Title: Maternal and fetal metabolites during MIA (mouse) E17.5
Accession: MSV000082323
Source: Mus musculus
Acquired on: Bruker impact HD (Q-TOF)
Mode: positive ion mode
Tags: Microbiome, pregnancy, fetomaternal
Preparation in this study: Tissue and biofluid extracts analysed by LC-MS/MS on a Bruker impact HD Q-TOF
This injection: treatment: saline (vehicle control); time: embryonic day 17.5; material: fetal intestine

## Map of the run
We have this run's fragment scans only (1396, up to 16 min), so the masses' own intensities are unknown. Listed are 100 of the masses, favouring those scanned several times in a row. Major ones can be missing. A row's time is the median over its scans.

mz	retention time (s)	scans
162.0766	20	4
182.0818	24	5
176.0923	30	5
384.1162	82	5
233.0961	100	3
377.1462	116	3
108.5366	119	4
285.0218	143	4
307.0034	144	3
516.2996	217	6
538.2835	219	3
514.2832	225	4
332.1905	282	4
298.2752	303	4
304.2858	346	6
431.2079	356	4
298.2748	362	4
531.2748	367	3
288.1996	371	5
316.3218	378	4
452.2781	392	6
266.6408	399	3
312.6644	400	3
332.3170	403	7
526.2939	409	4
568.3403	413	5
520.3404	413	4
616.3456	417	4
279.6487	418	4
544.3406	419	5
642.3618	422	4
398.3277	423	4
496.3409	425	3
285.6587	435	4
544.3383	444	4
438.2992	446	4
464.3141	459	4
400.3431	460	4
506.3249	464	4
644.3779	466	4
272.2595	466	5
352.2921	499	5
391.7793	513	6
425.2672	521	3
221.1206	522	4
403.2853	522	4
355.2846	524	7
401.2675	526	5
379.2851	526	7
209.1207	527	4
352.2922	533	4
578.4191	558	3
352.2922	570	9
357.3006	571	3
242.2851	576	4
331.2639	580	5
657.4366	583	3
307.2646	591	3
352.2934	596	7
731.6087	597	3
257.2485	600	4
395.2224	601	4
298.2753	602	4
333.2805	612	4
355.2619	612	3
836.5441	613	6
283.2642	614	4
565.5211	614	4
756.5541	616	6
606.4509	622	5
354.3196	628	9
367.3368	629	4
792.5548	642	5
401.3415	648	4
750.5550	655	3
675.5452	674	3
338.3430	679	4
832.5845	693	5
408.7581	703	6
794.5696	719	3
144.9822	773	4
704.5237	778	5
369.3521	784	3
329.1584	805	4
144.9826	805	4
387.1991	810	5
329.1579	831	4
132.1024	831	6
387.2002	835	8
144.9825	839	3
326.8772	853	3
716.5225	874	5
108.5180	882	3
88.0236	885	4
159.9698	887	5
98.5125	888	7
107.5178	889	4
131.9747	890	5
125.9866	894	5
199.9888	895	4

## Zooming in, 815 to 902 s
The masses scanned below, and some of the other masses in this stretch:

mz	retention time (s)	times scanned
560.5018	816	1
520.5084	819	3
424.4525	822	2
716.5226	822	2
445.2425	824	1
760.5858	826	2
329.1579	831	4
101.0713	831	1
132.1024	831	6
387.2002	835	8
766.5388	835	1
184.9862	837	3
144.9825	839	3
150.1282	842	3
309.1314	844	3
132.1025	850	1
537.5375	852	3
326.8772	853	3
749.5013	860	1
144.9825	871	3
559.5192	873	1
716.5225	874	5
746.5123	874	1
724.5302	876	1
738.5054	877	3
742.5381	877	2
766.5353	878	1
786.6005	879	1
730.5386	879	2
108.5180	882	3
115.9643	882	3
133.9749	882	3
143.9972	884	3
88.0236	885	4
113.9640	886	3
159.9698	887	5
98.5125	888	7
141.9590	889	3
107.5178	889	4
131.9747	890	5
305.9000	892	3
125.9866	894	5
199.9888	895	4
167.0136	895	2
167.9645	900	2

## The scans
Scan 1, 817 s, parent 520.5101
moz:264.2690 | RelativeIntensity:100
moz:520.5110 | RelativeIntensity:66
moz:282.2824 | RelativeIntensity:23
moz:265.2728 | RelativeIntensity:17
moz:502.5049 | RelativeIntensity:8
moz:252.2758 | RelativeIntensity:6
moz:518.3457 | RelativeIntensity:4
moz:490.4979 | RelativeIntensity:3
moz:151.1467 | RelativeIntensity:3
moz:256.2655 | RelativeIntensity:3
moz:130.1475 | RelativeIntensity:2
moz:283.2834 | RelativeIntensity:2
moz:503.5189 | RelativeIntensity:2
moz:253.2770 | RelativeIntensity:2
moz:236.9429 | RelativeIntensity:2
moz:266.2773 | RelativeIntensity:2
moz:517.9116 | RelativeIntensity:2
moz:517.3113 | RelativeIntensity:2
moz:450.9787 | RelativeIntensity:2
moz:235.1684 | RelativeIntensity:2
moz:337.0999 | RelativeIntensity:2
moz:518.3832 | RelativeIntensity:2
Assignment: Composition C34H66NO2+; not identified further. This ion alone may not settle the call.
Assigned peaks:
264.2690: C18H34N+
520.5110: precursor

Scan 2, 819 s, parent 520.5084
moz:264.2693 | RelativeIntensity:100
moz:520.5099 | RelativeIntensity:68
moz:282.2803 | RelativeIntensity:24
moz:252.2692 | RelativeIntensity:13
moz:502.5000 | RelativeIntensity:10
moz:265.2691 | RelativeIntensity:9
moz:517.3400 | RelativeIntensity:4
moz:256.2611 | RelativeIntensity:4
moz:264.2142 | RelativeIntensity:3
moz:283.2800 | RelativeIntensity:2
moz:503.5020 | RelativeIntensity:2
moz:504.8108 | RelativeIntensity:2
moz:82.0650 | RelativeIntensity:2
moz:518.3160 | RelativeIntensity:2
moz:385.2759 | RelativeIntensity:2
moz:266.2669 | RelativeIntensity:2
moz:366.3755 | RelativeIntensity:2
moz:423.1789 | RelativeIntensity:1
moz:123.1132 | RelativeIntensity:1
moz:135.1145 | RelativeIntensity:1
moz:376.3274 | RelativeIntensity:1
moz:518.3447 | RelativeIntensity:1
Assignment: Cer 18:1;O2/16:0, C34H67NO3, [M+H-H2O]+; ceramide by its class-specific fragments. Double-bond positions are not determined.
Assigned peaks:
252.2692: C17H34N+
264.2693: C18H34N+
282.2803: C18H36NO+
502.5000: C34H64NO+ (loss of H2O)
520.5099: precursor

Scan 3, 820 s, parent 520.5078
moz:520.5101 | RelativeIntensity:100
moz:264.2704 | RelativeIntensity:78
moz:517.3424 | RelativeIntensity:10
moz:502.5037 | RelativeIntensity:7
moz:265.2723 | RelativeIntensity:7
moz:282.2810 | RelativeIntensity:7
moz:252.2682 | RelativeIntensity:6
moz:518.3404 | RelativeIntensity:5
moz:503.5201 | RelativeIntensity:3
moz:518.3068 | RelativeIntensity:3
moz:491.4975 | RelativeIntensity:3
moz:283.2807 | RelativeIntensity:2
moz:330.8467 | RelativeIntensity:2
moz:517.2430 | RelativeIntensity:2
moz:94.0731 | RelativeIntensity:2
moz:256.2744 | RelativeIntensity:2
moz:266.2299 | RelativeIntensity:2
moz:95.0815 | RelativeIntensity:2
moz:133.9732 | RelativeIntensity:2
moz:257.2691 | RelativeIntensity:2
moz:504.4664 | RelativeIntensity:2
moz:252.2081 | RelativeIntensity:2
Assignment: Level 3: Cer 18:1;O2/16:0 | C34H67NO3 | [M+H-H2O]+.
Assigned peaks:
252.2682: C17H34N+
264.2704: C18H34N+
282.2810: C18H36NO+
520.5101: precursor

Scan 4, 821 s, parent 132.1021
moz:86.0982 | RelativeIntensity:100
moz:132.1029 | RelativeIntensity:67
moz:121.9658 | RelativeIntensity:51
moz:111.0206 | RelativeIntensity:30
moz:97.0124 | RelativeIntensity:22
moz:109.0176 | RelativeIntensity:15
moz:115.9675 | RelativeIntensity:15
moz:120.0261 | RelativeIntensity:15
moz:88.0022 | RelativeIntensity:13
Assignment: Composition C6H14NO2+; not identified further. This scan alone may not settle the call.

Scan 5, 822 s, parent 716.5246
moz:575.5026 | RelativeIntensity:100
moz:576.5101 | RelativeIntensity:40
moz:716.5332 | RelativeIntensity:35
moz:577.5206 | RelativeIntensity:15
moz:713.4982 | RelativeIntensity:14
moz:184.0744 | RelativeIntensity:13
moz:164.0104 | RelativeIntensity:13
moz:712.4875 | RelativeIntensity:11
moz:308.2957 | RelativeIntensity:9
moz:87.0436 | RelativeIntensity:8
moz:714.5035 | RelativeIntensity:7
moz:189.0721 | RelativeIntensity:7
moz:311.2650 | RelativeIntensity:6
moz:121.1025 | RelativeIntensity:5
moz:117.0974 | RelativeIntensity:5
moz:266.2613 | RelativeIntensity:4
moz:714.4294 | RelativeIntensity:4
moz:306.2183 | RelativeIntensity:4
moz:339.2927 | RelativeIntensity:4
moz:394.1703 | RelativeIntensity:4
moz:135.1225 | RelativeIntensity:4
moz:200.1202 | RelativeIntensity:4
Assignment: Composition C39H75NO8P+; not identified further. Class: Glycerophospholipids.
Assigned peaks:
87.0436: C4H7O2+
164.0104: C4H7NO4P+
184.0744: C5H15NO4P+
306.2183: C15H33NO3P+
308.2957: C20H38NO+
575.5026: C37H67O4+
576.5101: C33H71NO4P+
577.5206: C37H69O4+

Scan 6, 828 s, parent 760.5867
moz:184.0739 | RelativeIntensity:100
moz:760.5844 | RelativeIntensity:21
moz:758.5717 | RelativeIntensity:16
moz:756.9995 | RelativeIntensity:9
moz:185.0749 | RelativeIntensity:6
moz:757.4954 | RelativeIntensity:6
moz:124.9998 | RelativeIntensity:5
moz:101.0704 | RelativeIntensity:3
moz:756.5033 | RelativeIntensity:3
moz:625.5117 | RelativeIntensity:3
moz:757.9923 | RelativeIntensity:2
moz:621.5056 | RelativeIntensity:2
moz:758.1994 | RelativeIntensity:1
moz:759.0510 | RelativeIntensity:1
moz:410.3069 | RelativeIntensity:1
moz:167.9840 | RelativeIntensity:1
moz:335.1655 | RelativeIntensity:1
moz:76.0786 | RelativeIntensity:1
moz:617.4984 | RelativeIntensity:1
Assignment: Level 3: PC 34:1 | C42H82NO8P | [M+H]+.
Assigned peaks:
124.9998: C2H6O4P+
184.0739: C5H15NO4P+
760.5844: precursor

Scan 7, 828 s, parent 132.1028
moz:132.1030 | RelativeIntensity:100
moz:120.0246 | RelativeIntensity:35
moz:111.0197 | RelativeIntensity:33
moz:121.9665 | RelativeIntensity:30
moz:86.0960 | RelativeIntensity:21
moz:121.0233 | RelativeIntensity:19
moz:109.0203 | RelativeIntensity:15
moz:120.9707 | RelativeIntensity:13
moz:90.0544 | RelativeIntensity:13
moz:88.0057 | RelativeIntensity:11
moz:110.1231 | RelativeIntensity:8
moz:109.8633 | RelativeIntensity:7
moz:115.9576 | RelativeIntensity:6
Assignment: Composition C6H14NO2+; not identified further. This scan alone may not settle the call. Some main peaks are unassigned, so the spectrum may be mixed.

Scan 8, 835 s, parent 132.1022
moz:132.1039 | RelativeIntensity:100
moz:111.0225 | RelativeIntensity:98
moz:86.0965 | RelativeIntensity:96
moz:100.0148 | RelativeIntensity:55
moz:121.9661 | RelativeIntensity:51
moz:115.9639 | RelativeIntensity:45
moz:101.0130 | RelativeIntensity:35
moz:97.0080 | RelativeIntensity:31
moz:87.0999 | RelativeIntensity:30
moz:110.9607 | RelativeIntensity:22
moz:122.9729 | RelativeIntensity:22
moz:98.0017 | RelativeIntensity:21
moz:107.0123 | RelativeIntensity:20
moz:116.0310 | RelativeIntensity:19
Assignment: Precursor loses CH2O2 to 86.0965. Small ions: 86.0965 C5H12N+.

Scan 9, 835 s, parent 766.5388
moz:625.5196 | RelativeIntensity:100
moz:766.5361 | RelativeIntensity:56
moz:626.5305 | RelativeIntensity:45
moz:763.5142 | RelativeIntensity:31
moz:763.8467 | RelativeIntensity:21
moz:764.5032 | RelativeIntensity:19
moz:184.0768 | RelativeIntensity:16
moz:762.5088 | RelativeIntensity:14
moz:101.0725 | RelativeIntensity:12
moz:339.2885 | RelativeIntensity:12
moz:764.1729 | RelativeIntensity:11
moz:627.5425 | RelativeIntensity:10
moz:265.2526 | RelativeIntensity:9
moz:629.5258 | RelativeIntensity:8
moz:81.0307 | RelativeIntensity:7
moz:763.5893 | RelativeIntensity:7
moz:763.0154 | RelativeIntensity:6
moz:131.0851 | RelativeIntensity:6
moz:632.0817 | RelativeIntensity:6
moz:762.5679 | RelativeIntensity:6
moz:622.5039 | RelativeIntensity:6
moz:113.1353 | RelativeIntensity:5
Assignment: Composition C43H77NO8P+; not identified further. Class: Glycerophospholipids.
Assigned peaks:
131.0851: C10H11+
184.0768: C12H10NO+
265.2526: C18H33O+
339.2885: C21H39O3+
625.5196: C41H69O4+
626.5305: C37H73NO4P+
629.5258: C37H74O5P+
766.5361: precursor

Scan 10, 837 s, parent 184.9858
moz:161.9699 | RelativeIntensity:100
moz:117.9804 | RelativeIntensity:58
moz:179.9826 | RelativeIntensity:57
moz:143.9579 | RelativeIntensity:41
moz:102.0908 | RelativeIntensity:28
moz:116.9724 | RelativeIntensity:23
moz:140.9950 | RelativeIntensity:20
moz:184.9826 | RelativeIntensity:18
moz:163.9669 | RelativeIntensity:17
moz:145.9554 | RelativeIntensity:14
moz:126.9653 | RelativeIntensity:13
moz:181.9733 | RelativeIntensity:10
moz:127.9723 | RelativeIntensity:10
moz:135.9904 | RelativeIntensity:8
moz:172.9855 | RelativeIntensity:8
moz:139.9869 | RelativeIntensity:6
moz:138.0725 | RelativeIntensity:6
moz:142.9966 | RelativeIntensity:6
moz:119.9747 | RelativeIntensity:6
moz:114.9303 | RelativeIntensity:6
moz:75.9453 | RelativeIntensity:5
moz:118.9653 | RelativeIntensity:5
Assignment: Likely inorganic or metal-containing ion.

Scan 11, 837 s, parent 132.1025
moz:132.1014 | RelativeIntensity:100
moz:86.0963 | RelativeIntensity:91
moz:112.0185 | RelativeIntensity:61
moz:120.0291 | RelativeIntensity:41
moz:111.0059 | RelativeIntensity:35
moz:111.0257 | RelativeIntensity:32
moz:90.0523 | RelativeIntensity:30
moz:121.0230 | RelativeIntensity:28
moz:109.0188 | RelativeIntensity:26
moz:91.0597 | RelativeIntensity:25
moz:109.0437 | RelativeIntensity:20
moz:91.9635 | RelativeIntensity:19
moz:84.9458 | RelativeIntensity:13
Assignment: Ion C6H14NO2+, likely [M+H]+ of C6H13NO2; structure open. Some main peaks are unassigned, so the spectrum may be mixed.

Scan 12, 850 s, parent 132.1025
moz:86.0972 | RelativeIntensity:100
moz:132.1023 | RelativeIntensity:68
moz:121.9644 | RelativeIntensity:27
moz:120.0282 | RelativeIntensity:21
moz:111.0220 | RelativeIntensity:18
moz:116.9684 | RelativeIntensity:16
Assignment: Ion C6H14NO2+, likely [M+H]+ of C6H13NO2; structure open.
Assigned peaks:
86.0972: C5H12N+ (loss of CH2O2)
132.1023: precursor
Ranked candidates for C6H13NO2 [M+H]+:
0.09 Leucine, CC(C)CC(N)C(=O)O
0.04 Isoleucine, CCC(C)C(N)C(=O)O
0.87 something else

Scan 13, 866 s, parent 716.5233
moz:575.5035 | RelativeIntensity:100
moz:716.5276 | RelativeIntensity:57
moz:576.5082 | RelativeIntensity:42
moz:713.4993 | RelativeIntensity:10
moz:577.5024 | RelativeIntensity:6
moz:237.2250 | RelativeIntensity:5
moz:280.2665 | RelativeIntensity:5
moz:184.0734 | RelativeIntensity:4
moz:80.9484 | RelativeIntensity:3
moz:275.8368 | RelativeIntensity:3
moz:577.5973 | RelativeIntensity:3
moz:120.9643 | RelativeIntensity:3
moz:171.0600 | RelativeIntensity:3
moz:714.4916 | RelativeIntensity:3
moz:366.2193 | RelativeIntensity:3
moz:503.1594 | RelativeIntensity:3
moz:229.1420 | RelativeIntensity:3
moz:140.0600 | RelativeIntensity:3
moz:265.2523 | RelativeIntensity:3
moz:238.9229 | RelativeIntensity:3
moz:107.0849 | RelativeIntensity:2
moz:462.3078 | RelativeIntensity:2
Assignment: phosphatidylethanolamine; PE 34:2; C39H74NO8P; [M+H]+. Only the total of carbons and double bonds is known.
Assigned peaks:
575.5035: C37H67O4+
716.5276: precursor

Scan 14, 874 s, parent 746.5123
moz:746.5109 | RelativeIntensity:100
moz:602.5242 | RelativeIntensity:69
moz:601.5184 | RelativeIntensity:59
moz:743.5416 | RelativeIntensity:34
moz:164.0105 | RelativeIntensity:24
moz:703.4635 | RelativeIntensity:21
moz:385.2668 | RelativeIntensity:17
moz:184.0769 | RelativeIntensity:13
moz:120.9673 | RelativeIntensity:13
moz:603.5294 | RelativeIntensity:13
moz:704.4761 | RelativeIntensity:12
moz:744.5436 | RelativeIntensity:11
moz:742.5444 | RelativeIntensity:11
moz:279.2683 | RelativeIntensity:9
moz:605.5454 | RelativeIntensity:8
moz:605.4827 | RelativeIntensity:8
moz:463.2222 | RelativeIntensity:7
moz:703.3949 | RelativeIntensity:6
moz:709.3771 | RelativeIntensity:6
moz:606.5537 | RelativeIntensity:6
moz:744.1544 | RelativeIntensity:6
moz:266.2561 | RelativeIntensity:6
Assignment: Probably PE O-36:5, C41H74NO7P, as [M+Na]+. This ion alone may not settle the call.
Assigned peaks:
184.0769: C12H10NO+
279.2683: C19H35O+
463.2222: C23H37NaO6P+
704.4761: C39H70NaO7P+•
746.5109: precursor

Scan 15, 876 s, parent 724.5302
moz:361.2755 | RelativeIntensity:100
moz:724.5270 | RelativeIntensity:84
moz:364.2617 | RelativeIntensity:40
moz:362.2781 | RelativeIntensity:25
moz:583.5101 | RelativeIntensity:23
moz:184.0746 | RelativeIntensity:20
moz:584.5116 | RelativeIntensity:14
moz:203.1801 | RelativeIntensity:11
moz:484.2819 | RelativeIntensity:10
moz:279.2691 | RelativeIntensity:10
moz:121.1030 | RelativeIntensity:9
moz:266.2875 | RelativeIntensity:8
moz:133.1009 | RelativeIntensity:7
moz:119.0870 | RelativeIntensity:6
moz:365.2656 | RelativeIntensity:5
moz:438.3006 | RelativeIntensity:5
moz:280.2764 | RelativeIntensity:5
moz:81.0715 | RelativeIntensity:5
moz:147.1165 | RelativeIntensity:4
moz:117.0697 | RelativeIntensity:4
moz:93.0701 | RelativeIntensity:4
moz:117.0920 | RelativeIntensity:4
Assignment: Appears at about the same time as scan 14, and the two masses fit one molecule, C41H74NO7P, as [M+Na]+ there and [M+H]+ here. The ion is then C41H75NO7P+.
Assigned peaks:
93.0701: C7H9+
117.0697: C9H9+
133.1009: C10H13+
147.1165: C11H15+
184.0746: C5H15NO4P+
203.1801: C15H23+
279.2691: C19H35O+
361.2755: C23H37O3+
364.2617: C18H39NO4P+
438.3006: C21H45NO6P+
484.2819: C25H43NO6P+
583.5101: C39H67O3+
724.5270: precursor

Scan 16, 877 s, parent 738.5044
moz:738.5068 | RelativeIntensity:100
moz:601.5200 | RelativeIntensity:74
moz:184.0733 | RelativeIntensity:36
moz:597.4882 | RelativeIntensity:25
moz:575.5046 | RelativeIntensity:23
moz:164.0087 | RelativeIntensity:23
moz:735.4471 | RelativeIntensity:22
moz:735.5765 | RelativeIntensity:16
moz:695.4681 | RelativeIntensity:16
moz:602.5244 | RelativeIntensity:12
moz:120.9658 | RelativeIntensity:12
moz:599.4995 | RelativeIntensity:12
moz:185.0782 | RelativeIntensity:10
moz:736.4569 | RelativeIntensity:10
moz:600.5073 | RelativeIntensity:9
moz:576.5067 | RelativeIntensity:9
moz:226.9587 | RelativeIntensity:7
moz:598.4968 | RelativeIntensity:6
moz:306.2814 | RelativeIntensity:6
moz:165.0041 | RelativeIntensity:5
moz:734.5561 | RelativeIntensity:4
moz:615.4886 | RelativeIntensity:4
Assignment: Elutes with scan 13, and together they fit one molecule, C39H74NO8P, as [M+H]+ there and [M+Na]+ here. That would make the ion C39H74NNaO8P+.
Assigned peaks:
164.0087: C2H8NNaO4P+
306.2814: C20H36NO+
599.4995: C37H68NaO4+
615.4886: C37H69NaO3P+
738.5068: precursor

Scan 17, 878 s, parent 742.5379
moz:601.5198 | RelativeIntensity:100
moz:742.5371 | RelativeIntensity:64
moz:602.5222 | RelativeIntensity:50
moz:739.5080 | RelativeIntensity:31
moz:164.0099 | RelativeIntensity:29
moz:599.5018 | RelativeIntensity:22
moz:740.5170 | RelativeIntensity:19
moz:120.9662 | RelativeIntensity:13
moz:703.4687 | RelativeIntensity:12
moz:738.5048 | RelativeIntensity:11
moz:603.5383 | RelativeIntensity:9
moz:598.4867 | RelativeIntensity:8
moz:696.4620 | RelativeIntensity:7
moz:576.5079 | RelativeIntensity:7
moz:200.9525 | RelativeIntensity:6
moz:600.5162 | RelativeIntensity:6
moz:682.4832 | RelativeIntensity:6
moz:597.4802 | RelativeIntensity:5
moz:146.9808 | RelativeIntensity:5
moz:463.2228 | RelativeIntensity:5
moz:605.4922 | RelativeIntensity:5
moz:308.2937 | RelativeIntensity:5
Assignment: Composition C41H77NO8P+; not identified further. Class: Glycerophospholipids.
Assigned peaks:
308.2937: C20H38NO+
598.4867: C38H64NO4+
599.5018: C39H67O4+
601.5198: C39H69O4+
603.5383: C39H71O4+
605.4922: C34H70O6P+
682.4832: C38H69NO7P+ (loss of C3H8O)
742.5371: precursor

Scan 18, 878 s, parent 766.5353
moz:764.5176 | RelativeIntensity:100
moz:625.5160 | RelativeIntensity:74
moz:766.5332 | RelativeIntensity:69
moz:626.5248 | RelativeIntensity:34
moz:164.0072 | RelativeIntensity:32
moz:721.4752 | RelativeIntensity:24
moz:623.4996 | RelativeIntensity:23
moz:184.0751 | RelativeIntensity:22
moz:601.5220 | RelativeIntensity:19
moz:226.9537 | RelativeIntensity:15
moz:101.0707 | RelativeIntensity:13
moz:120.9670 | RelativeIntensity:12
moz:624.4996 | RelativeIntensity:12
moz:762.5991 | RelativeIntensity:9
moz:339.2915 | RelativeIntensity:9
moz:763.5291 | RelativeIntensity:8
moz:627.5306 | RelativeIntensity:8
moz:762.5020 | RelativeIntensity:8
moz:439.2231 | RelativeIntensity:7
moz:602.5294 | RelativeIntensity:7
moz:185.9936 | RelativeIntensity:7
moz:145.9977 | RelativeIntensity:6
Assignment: Precursor ion composition C43H77NO8P+; no structure assigned.
Assigned peaks:
184.0751: C12H10NO+
339.2915: C21H39O3+
439.2231: C23H36O6P+
601.5220: C39H69O4+
626.5248: C37H73NO4P+
766.5332: precursor

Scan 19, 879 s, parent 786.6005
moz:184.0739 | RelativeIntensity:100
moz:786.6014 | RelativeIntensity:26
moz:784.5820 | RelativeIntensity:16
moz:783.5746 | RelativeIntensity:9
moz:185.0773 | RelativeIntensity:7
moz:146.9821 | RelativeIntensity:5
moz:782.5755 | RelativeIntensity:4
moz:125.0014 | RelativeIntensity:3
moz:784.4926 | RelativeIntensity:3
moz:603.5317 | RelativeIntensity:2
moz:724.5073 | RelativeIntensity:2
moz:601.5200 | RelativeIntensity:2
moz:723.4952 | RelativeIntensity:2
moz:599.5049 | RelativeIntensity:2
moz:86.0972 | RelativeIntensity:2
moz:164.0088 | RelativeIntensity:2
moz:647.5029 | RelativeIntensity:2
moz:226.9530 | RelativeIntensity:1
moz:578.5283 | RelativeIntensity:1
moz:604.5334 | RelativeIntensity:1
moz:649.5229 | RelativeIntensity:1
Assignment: Composition C44H85NO8P+; not identified further. Class: Glycerophospholipids.
Assigned peaks:
184.0739: C5H15NO4P+
786.6014: precursor

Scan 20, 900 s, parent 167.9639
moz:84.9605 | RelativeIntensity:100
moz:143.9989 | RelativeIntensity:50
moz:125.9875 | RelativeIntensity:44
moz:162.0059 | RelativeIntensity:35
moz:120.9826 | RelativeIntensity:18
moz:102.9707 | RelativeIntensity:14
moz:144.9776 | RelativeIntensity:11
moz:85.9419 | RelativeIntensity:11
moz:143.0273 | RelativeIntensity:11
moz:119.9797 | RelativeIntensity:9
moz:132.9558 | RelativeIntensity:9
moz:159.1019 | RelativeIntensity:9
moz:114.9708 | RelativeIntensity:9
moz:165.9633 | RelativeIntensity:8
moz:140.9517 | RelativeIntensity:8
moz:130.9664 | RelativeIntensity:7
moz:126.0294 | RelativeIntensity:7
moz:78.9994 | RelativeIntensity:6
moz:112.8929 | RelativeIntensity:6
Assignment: Likely inorganic or metal-containing ion.

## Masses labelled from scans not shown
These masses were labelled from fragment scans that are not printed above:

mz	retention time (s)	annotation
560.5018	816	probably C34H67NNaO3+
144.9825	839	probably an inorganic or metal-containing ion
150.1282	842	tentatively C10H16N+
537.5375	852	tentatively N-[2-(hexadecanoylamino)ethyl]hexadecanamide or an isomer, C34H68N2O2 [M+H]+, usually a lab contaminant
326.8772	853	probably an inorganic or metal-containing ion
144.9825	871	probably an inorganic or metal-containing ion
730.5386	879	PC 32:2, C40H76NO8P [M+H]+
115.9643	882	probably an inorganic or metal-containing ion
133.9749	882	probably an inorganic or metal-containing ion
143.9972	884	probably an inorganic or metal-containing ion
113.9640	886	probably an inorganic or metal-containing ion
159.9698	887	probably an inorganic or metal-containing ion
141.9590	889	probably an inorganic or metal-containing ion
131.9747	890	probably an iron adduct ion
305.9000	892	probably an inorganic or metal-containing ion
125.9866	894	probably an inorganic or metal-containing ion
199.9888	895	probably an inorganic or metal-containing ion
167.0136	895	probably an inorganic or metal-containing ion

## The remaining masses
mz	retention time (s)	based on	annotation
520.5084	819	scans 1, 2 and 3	Cer 18:1;O2/16:0, C34H67NO3 [M+H-H2O]+
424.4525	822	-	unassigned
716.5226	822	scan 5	C39H75NO8P+
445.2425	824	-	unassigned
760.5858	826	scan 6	PC 34:1, C42H82NO8P [M+H]+
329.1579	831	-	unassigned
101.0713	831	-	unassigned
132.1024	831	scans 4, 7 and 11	probably C6H13NO2 [M+H]+ (the spectrum may be mixed)
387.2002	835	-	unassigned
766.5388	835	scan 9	C43H77NO8P+
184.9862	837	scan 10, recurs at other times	probably an inorganic or metal-containing ion (perhaps background, or a peak's tail)
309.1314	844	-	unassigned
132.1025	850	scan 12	probably C6H13NO2 [M+H]+
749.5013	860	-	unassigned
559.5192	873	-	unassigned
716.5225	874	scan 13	PE 34:2, C39H74NO8P [M+H]+
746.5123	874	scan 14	likely PE O-36:5, C41H74NO7P [M+Na]+
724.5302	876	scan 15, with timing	probably [M+H]+ of the molecule that gives 746.5123 (likely PE O-36:5)
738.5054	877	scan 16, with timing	probably [M+Na]+ of the molecule that gives 716.5225 (PE 34:2)
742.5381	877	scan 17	C41H77NO8P+
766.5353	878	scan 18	C43H77NO8P+
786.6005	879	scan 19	C44H85NO8P+
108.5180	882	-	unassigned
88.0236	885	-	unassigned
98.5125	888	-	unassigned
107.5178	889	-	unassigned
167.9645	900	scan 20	probably an inorganic or metal-containing ion

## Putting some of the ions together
- At 874 s, 2 masses probably come from one molecule, PE 34:2 (C39H74NO8P): 716.5225 [M+H]+ and 738.5054 [M+Na]+.
- At 874 s, 2 masses probably come from one molecule, likely PE O-36:5 (C41H74NO7P): 746.5123 [M+Na]+ and 724.5302 [M+H]+.